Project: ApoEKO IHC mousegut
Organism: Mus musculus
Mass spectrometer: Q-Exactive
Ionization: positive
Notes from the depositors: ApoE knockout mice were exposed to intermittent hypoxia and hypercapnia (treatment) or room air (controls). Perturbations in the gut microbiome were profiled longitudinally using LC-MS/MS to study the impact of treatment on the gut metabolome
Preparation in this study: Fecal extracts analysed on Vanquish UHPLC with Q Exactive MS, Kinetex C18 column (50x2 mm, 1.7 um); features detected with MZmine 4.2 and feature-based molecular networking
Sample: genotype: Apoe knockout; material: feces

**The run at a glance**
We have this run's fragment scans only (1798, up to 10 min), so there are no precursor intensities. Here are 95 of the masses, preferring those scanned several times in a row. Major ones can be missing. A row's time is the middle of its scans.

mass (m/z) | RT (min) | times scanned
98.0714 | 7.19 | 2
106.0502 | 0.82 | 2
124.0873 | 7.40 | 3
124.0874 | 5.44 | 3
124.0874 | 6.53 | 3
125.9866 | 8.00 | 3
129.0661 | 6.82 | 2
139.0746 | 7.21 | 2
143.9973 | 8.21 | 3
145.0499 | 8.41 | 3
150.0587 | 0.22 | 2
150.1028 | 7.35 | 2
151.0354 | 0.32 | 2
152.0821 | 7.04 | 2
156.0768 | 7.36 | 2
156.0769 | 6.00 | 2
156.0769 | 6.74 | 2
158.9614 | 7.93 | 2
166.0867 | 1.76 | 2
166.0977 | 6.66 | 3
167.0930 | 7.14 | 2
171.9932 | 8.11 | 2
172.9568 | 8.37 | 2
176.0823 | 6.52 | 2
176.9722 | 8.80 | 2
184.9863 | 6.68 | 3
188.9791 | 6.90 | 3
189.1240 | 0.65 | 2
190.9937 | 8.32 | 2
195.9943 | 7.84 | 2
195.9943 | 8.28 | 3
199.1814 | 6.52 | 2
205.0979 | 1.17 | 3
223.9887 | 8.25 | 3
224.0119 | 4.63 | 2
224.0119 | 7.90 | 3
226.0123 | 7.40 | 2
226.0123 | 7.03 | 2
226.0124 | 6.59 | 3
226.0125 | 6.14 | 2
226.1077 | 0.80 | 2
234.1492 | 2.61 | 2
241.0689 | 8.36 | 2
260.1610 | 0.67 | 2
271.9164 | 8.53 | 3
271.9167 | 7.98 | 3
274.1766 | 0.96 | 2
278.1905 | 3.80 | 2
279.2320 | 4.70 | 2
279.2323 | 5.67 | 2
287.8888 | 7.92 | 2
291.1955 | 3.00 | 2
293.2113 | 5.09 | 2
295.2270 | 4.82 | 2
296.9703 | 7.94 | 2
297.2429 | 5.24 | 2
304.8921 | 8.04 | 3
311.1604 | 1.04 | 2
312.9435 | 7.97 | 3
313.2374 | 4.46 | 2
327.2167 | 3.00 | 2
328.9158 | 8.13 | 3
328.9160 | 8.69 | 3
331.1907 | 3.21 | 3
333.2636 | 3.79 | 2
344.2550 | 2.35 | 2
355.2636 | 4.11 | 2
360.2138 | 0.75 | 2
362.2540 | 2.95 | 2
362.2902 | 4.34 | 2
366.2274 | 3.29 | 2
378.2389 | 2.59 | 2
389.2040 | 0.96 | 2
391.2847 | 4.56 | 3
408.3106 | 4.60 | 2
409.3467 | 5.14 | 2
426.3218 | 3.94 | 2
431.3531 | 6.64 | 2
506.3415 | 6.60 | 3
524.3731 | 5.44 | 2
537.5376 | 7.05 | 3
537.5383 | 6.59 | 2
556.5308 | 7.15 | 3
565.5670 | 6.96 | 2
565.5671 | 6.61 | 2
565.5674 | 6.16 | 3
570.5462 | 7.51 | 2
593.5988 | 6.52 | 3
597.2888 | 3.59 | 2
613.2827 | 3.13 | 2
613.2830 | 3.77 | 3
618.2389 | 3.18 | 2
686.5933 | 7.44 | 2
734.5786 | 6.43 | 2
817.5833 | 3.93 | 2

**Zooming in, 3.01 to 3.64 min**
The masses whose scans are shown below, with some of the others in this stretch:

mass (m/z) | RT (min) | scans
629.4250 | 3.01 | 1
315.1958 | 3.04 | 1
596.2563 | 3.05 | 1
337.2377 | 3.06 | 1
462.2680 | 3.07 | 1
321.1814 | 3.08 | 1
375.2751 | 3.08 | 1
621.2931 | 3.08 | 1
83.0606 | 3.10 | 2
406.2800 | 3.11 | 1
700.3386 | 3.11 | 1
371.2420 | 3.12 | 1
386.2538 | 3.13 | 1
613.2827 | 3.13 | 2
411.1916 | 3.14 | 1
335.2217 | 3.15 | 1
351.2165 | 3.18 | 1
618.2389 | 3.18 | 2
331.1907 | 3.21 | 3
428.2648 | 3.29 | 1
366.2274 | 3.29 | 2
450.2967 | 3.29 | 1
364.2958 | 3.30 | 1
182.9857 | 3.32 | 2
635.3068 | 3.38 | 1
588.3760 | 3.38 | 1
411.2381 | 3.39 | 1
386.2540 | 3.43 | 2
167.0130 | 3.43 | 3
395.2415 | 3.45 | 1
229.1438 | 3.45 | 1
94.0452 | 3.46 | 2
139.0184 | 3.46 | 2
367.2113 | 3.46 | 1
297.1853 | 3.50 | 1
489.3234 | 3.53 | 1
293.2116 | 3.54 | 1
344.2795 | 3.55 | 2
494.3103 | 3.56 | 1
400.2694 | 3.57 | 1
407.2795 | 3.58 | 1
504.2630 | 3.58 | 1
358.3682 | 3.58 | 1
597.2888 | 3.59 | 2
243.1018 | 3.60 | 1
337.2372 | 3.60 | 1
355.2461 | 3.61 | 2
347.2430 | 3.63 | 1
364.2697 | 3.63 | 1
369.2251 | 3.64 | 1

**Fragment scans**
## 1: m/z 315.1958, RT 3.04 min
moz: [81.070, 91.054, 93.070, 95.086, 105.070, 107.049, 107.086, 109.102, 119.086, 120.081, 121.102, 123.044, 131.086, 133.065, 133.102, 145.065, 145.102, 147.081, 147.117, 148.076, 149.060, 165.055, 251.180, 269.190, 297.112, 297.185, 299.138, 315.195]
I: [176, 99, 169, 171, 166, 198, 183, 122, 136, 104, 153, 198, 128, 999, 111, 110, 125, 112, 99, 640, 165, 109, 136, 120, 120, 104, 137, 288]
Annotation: Neutral losses: H2O to 297.185, CH2O2 to 269.190, CH2O2 + H2O to 251.180. Low-mass fragments fit 147.117 C11H15+, 145.102 C11H13+, 133.102 C10H13+, 131.086 C10H11+, 123.044 C7H7O2+, 121.102 C9H13+, 120.081 C8H10N+, 119.086 C9H11+, 109.102 C8H13+, 107.086 C8H11+, 107.049 C7H7O+, 105.070 C8H9+, 95.086 C7H11+, 93.070 C7H9+, 91.054 C7H7+, 81.070 C6H9+.

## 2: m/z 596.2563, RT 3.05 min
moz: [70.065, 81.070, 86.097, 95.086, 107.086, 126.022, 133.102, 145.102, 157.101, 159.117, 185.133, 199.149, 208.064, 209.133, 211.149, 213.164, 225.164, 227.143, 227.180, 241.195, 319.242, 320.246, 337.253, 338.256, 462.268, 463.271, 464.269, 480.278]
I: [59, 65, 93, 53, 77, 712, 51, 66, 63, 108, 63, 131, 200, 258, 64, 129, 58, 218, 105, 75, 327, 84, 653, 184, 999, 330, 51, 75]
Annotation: Ion formula C26H46NO10S2+; adduct and structure open. Confidence 0.97.
Peaks: 70.065 = C4H8N+; 81.070 = C6H9+; 86.097 = C5H12N+; 95.086 = C7H11+; 107.086 = C8H11+; 126.022 = C2H8NO3S+; 133.102 = C10H13+; 145.102 = C11H13+; 157.101 = C12H13+; 159.117 = C12H15+; 185.133 = C14H17+; 199.149 = C15H19+; 208.064 = C7H14NO4S+; 209.133 = C16H17+; 211.149 = C16H19+; 213.164 = C16H21+; 225.164 = C17H21+; 227.143 = C16H19O+; 227.180 = C17H23+; 241.195 = C18H25+; 319.242 = C24H31+; 337.253 = C24H33O+; 464.269 = C22H42NO7S+

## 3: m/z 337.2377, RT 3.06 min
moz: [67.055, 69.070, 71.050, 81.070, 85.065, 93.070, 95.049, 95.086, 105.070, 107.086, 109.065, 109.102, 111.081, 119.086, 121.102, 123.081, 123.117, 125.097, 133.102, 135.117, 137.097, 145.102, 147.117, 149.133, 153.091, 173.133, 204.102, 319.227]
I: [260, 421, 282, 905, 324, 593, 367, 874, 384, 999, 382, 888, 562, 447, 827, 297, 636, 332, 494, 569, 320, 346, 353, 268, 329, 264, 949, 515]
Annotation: Ion formula C20H33O4+; adduct and structure open. Confidence 1.00.
Peaks: 67.055 = C5H7+; 69.070 = C5H9+; 71.050 = C4H7O+; 81.070 = C6H9+; 85.065 = C5H9O+; 93.070 = C7H9+; 95.049 = C6H7O+; 95.086 = C7H11+; 105.070 = C8H9+; 107.086 = C8H11+; 109.065 = C7H9O+; 109.102 = C8H13+; 111.081 = C7H11O+; 119.086 = C9H11+; 121.102 = C9H13+; 123.081 = C8H11O+; 123.117 = C9H15+; 125.097 = C8H13O+; 133.102 = C10H13+; 135.117 = C10H15+; 137.097 = C9H13O+; 145.102 = C11H13+; 147.117 = C11H15+; 149.133 = C11H17+; 153.091 = C9H13O2+; 173.133 = C13H17+; 319.227 = C20H31O3+ (loss of H2O)

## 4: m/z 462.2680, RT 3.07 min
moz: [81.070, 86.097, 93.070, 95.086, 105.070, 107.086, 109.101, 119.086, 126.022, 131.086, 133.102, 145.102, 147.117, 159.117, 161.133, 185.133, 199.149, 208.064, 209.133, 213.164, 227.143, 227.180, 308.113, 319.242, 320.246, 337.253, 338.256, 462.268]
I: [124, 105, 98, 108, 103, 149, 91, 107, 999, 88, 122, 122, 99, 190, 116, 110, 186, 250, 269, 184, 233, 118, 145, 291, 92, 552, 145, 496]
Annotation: Ion formula probably C26H40NO4S+. Confidence 0.64.
Peaks: 81.070 = C6H9+; 86.097 = C5H12N+; 93.070 = C7H9+; 95.086 = C7H11+; 105.070 = C8H9+; 107.086 = C8H11+; 109.101 = C8H13+; 119.086 = C9H11+; 126.022 = C2H8NO3S+; 131.086 = C10H11+; 133.102 = C10H13+; 145.102 = C11H13+; 147.117 = C11H15+; 159.117 = C12H15+; 161.133 = C12H17+; 185.133 = C14H17+; 199.149 = C15H19+; 208.064 = C7H14NO4S+; 209.133 = C16H17+; 213.164 = C16H21+; 227.143 = C16H19O+; 227.180 = C17H23+; 319.242 = C24H31+; 337.253 = C24H33O+; 462.268 = precursor

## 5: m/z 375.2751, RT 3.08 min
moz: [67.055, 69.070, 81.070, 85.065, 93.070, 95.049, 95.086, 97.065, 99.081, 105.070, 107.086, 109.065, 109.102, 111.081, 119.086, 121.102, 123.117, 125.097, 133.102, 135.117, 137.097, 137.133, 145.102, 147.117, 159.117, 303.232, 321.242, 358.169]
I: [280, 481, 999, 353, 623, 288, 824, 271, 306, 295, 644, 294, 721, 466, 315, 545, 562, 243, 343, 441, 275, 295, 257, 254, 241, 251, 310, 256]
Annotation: Low-mass fragments fit 159.117 C12H15+, 147.117 C11H15+, 145.102 C11H13+, 137.133 C10H17+, 137.097 C9H13O+, 135.117 C10H15+, 133.102 C10H13+, 125.097 C8H13O+, 123.117 C9H15+, 121.102 C9H13+, 119.086 C9H11+, 111.081 C7H11O+, 109.102 C8H13+, 109.065 C7H9O+, 107.086 C8H11+, 105.070 C8H9+, 99.081 C6H11O+, 97.065 C6H9O+, 95.086 C7H11+, 95.049 C6H7O+, 93.070 C7H9+, 85.065 C5H9O+, 81.070 C6H9+, 69.070 C5H9+, 67.055 C5H7+.

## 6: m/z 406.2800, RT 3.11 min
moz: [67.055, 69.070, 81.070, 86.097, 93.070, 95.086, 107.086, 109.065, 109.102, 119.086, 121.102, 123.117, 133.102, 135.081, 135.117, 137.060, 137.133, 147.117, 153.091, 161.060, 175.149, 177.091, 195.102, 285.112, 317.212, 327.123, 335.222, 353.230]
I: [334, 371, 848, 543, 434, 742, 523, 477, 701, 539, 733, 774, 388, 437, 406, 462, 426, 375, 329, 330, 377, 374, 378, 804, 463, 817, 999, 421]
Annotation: Ion formula probably C20H40NO7+. This scan alone may not settle the call. Confidence 0.76.
Peaks: 67.055 = C5H7+; 69.070 = C5H9+; 81.070 = C6H9+; 93.070 = C7H9+; 95.086 = C7H11+; 107.086 = C8H11+; 109.065 = C7H9O+; 109.102 = C8H13+; 119.086 = C9H11+; 121.102 = C9H13+; 123.117 = C9H15+; 133.102 = C10H13+; 135.081 = C9H11O+; 135.117 = C10H15+; 137.060 = C8H9O2+; 137.133 = C10H17+; 147.117 = C11H15+; 153.091 = C9H13O2+; 161.060 = C10H9O2+; 175.149 = C13H19+; 177.091 = C11H13O2+; 195.102 = C11H15O3+; 317.212 = C20H29O3+; 335.222 = C20H31O4+

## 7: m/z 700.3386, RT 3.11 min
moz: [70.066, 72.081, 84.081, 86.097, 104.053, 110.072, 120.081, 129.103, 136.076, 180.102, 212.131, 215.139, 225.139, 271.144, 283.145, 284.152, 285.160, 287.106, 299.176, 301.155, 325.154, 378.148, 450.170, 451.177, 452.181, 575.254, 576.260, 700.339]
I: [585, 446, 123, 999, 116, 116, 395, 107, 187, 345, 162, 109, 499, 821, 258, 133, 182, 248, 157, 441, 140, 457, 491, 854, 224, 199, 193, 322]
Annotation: Low-mass fragments fit 136.076 C8H10NO+, 129.103 C6H13N2O+, 120.081 C8H10N+, 110.072 C5H8N3+, 86.097 C5H12N+, 84.081 C5H10N+, 72.081 C4H10N+, 70.066 C4H8N+.

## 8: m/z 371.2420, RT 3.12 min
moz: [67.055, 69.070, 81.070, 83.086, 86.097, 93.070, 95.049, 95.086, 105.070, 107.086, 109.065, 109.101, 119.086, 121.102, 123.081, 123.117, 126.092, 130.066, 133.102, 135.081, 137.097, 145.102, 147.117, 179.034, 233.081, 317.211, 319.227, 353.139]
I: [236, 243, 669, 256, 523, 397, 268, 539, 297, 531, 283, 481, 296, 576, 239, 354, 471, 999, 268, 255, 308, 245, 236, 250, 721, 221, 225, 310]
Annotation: Neutral losses: 3 H2O to 317.211. Low-mass fragments fit 147.117 C11H15+, 145.102 C11H13+, 137.097 C9H13O+, 135.081 C9H11O+, 133.102 C10H13+, 130.066 C9H8N+, 126.092 C7H12NO+, 123.117 C9H15+, 123.081 C8H11O+, 121.102 C9H13+, 119.086 C9H11+, 109.101 C8H13+, 109.065 C7H9O+, 107.086 C8H11+, 105.070 C8H9+, 95.086 C7H11+, 95.049 C6H7O+, 93.070 C7H9+, 86.097 C5H12N+, 83.086 C6H11+, 81.070 C6H9+, 69.070 C5H9+, 67.055 C5H7+.

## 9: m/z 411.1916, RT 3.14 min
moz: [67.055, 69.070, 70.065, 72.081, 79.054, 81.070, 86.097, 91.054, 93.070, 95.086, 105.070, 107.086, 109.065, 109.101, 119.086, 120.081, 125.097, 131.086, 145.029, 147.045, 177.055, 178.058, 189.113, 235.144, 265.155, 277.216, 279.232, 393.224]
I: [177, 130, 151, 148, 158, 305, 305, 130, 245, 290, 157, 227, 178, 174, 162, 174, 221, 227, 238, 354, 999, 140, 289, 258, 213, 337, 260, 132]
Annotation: [M+H]+ of C23H26N2O5; best candidate, uncertain: COc1cc(C=CC(=O)NCCCCNC(=O)C=Cc2ccc(O)cc2)ccc1O. This scan alone may not settle the call. Confidence 0.62.
Peaks: 67.055 = C5H7+; 69.070 = C5H9+; 70.065 = C4H8N+; 72.081 = C4H10N+; 79.054 = C6H7+; 81.070 = C6H9+; 86.097 = C5H12N+; 91.054 = C7H7+; 93.070 = C7H9+; 95.086 = C7H11+; 105.070 = C8H9+; 107.086 = C8H11+; 109.065 = C7H9O+; 109.101 = C8H13+; 119.086 = C9H11+; 120.081 = C8H10N+; 125.097 = C8H13O+; 131.086 = C10H11+; 145.029 = C9H5O2+; 147.045 = C9H7O2+; 177.055 = C10H9O3+; 189.113 = C9H17O4+; 235.144 = C13H19N2O2+; 265.155 = C14H21N2O3+
Structure candidates for C23H26N2O5 [M+H]+, most likely first: COc1cc(C=CC(=O)NCCCCNC(=O)C=Cc2ccc(O)cc2)ccc1O 62%; Coumaroyl feruloylputrescine, COc1cc(C=CC(=O)N(CCCCN)C(=O)C=Cc2ccc(O)cc2)ccc1O 3%; something else 35%

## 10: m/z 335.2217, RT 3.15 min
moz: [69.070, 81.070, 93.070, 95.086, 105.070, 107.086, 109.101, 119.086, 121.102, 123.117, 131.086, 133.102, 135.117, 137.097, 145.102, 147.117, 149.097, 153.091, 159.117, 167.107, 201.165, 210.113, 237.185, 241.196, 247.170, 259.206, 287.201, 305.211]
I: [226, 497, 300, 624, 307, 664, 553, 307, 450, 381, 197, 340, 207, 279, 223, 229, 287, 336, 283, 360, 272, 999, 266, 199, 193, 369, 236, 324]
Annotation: Ion formula C20H31O4+; adduct and structure open. Confidence 1.00.
Peaks: 69.070 = C5H9+; 81.070 = C6H9+; 93.070 = C7H9+; 95.086 = C7H11+; 105.070 = C8H9+; 107.086 = C8H11+; 109.101 = C8H13+; 119.086 = C9H11+; 121.102 = C9H13+; 123.117 = C9H15+; 131.086 = C10H11+; 133.102 = C10H13+; 135.117 = C10H15+; 137.097 = C9H13O+; 145.102 = C11H13+; 147.117 = C11H15+; 149.097 = C10H13O+; 153.091 = C9H13O2+; 159.117 = C12H15+; 167.107 = C10H15O2+; 201.165 = C15H21+; 237.185 = C15H25O2+ (loss of C5H6O2); 241.196 = C18H25+ (loss of C2H6O4); 247.170 = C16H23O2+ (loss of C4H8O2); 259.206 = C18H27O+ (loss of C2H4O3); 287.201 = C19H27O2+ (loss of CH4O2); 305.211 = C19H29O3+ (loss of CH2O)

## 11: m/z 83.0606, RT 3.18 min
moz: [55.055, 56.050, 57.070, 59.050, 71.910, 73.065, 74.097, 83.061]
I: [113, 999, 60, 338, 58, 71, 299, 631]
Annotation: [M+H]+ of C4H6N2; best candidate, uncertain: Fomepizole, Cc1cn[nH]c1. Confidence 0.63.
Peaks: 56.050 = C3H6N+ (loss of HCN); 83.061 = precursor
Structure candidates for C4H6N2 [M+H]+, most likely first: Fomepizole, Cc1cn[nH]c1 63%; 4-methylimidazole, Cc1cnc[nH]1 6%; something else 31%

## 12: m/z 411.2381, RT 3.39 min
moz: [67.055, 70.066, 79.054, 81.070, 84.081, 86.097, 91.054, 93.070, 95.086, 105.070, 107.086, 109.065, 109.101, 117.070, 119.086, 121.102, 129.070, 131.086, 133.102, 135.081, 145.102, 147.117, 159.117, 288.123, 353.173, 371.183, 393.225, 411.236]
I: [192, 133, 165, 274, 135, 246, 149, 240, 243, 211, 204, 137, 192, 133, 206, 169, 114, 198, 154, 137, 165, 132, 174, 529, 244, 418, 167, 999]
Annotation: Low-mass fragments fit 159.117 C12H15+, 147.117 C11H15+, 145.102 C11H13+, 135.081 C9H11O+, 133.102 C10H13+, 131.086 C10H11+, 129.070 C10H9+, 121.102 C9H13+, 119.086 C9H11+, 117.070 C9H9+, 109.101 C8H13+, 109.065 C7H9O+, 107.086 C8H11+, 105.070 C8H9+, 95.086 C7H11+, 93.070 C7H9+, 91.054 C7H7+, 86.097 C5H12N+, 84.081 C5H10N+, 81.070 C6H9+, 79.054 C6H7+, 70.066 C4H8N+, 67.055 C5H7+.

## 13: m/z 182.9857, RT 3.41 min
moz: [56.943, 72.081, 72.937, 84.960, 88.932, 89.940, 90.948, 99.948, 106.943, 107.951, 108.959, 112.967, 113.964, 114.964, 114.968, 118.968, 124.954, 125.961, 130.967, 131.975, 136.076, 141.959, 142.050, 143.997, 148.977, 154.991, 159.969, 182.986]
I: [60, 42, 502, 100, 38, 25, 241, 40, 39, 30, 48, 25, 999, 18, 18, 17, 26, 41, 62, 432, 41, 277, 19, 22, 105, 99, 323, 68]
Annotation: Likely inorganic or metal-containing ion. Confidence 0.80.

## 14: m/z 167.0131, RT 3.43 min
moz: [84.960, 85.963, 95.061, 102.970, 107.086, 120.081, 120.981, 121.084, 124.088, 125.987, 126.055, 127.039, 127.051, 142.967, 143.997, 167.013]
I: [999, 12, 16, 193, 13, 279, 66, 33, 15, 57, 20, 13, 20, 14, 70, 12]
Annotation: Reads as calcium adduct ion (CaC5H7N2O2+). Confidence 0.86.

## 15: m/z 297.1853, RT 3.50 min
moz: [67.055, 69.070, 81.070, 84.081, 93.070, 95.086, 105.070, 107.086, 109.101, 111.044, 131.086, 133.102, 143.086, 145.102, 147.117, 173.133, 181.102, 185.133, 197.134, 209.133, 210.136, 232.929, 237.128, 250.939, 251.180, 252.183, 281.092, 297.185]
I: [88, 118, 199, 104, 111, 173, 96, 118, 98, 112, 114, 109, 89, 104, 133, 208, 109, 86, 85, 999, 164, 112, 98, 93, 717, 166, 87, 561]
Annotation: Neutral losses: CH2O2 to 251.180. Low-mass fragments fit 173.133 C13H17+, 147.117 C11H15+, 145.102 C11H13+, 143.086 C11H11+, 133.102 C10H13+, 131.086 C10H11+, 111.044 C6H7O2+, 109.101 C8H13+, 107.086 C8H11+, 105.070 C8H9+, 95.086 C7H11+, 93.070 C7H9+, 84.081 C5H10N+, 81.070 C6H9+, 69.070 C5H9+, 67.055 C5H7+.

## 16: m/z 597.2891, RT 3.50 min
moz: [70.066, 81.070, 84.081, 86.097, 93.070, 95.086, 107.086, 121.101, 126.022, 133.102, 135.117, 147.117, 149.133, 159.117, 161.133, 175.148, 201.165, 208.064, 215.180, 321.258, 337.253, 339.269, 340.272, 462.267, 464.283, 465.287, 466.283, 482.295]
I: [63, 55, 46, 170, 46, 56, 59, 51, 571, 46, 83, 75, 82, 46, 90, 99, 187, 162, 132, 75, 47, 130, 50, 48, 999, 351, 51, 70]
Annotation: [M+NH4]+ of C26H45NO9S2; probably Taurochenodeoxycholic acid 3-sulfate, CC(CCC(=O)NCCS(=O)(=O)O)C1CCC2C3C(O)CC4CC(OS(=O)(=O)O)CCC4(C)C3CCC12C or a near isomer. Confidence 0.90.
Peaks: 70.066 = C4H8N+; 81.070 = C6H9+; 84.081 = C5H10N+; 86.097 = C5H12N+; 93.070 = C7H9+; 95.086 = C7H11+; 107.086 = C8H11+; 121.101 = C9H13+; 126.022 = C2H8NO3S+; 133.102 = C10H13+; 135.117 = C10H15+; 147.117 = C11H15+; 149.133 = C11H17+; 159.117 = C12H15+; 161.133 = C12H17+; 175.148 = C13H19+; 201.165 = C15H21+; 208.064 = C7H14NO4S+; 215.180 = C16H23+; 339.269 = C24H35O+
Structure candidates for C26H45NO9S2 [M+NH4]+, most likely first: Taurochenodeoxycholic acid 3-sulfate, CC(CCC(=O)NCCS(=O)(=O)O)C1CCC2C3C(O)CC4CC(OS(=O)(=O)O)CCC4(C)C3CCC12C 38%; Taurochenodeoxycholic acid 7-sulfate, CC(CCC(=O)NCCS(=O)(=O)O)C1CCC2C3C(OS(=O)(=O)O)CC4CC(O)CCC4(C)C3CCC12C 12%; taurodeoxycholic acid 3-sulfate, CC(CCC(=O)NCCS(=O)(=O)O)C1CCC2C3CCC4CC(OS(=O)(=O)O)CCC4(C)C3CC(O)C12C 9%; something else 41%

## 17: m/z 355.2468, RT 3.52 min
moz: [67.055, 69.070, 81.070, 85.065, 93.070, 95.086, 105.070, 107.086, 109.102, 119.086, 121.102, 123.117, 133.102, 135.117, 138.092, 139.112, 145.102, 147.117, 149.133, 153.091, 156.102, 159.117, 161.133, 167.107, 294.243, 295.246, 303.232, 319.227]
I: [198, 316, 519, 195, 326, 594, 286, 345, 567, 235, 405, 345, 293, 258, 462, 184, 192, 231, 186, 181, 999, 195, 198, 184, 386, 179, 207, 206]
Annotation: Ion formula probably C20H35O5+. This ion alone may not settle the call. Confidence 0.85.
Peaks: 67.055 = C5H7+; 69.070 = C5H9+; 81.070 = C6H9+; 85.065 = C5H9O+; 93.070 = C7H9+; 95.086 = C7H11+; 105.070 = C8H9+; 107.086 = C8H11+; 109.102 = C8H13+; 119.086 = C9H11+; 121.102 = C9H13+; 123.117 = C9H15+; 133.102 = C10H13+; 135.117 = C10H15+; 139.112 = C9H15O+; 145.102 = C11H13+; 147.117 = C11H15+; 149.133 = C11H17+; 153.091 = C9H13O2+; 159.117 = C12H15+; 161.133 = C12H17+; 167.107 = C10H15O2+; 319.227 = C20H31O3+ (loss of 2 H2O)

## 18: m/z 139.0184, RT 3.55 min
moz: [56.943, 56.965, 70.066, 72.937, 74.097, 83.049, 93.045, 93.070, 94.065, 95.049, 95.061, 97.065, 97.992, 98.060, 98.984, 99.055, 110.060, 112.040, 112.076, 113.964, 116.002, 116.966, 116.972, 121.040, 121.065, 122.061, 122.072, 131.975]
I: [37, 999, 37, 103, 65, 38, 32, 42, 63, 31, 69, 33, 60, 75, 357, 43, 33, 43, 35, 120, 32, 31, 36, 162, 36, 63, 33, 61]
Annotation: Unknown.

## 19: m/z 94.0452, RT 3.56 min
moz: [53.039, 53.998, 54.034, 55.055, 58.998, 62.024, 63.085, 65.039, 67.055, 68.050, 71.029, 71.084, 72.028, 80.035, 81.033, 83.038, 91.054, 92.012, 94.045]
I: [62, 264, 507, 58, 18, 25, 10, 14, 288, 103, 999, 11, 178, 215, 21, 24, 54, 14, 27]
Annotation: No confident match or formula.

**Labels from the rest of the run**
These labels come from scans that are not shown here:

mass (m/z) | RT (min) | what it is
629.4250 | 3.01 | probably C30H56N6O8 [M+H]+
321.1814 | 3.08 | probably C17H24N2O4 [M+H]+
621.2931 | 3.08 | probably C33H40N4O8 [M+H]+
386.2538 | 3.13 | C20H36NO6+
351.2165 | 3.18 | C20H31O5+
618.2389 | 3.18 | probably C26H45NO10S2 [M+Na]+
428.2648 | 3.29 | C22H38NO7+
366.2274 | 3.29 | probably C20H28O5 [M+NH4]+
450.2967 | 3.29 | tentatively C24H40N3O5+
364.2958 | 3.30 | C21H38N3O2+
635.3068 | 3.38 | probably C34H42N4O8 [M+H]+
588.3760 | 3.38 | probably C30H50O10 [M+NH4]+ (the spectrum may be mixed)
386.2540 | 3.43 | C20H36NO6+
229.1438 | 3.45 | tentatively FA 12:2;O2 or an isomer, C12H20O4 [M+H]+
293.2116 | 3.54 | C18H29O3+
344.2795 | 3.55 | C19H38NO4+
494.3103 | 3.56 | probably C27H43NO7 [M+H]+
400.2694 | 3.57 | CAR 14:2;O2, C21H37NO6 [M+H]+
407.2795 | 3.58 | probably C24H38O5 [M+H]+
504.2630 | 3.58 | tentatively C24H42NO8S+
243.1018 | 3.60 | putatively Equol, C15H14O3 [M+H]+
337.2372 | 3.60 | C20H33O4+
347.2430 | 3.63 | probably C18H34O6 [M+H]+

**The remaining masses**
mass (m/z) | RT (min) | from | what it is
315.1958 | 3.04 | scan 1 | unknown
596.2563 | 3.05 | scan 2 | C26H46NO10S2+
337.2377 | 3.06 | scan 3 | C20H33O4+
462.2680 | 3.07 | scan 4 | tentatively C26H40NO4S+
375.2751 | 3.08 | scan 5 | unknown
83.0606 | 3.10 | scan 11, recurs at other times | tentatively Fomepizole, C4H6N2 [M+H]+ (perhaps background, or a peak's tail)
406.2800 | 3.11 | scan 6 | tentatively C20H40NO7+
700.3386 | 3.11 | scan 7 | unknown
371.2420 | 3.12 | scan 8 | unknown
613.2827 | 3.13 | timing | probably [M+NH4]+ of the molecule that gives 618.2389 (C26H45NO10S2)
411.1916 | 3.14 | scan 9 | tentatively COc1cc(C=CC(=O)NCCCCNC(=O)C=Cc2ccc(O)cc2)ccc1O, C23H26N2O5 [M+H]+
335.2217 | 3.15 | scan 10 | C20H31O4+
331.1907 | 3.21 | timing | probably [M+H-H2O]+ of the molecule that gives 366.2274 (C20H28O5)
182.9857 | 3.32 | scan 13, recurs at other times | probably an inorganic or metal-containing ion (perhaps background, or a peak's tail)
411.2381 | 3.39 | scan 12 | unknown
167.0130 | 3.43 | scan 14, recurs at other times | probably a calcium adduct ion (perhaps background, or a peak's tail)
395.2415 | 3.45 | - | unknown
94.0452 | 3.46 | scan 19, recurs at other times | unknown (perhaps background, or a peak's tail)
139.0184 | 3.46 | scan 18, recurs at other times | unknown (perhaps background, or a peak's tail)
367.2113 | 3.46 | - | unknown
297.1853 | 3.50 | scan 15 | unknown
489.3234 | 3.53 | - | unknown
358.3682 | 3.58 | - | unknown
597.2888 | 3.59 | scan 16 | likely Taurochenodeoxycholic acid 3-sulfate or an isomer, C26H45NO9S2 [M+NH4]+
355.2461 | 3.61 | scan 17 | tentatively C20H35O5+
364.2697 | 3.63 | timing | probably [M+NH4]+ of the molecule that gives 347.2430 (C18H34O6)
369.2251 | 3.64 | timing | probably [M+Na]+ of the molecule that gives 347.2430 (C18H34O6)

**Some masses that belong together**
- At 3.18 min, 2 masses probably come from one molecule, C26H45NO10S2: 618.2389 [M+Na]+ and 613.2827 [M+NH4]+.
- At 3.29 min, 2 masses probably come from one molecule, C20H28O5: 366.2274 [M+NH4]+ and 331.1907 [M+H-H2O]+.
- At 3.63 min, 3 masses probably come from one molecule, C18H34O6: 347.2430 [M+H]+, 369.2251 [M+Na]+ and 364.2697 [M+NH4]+.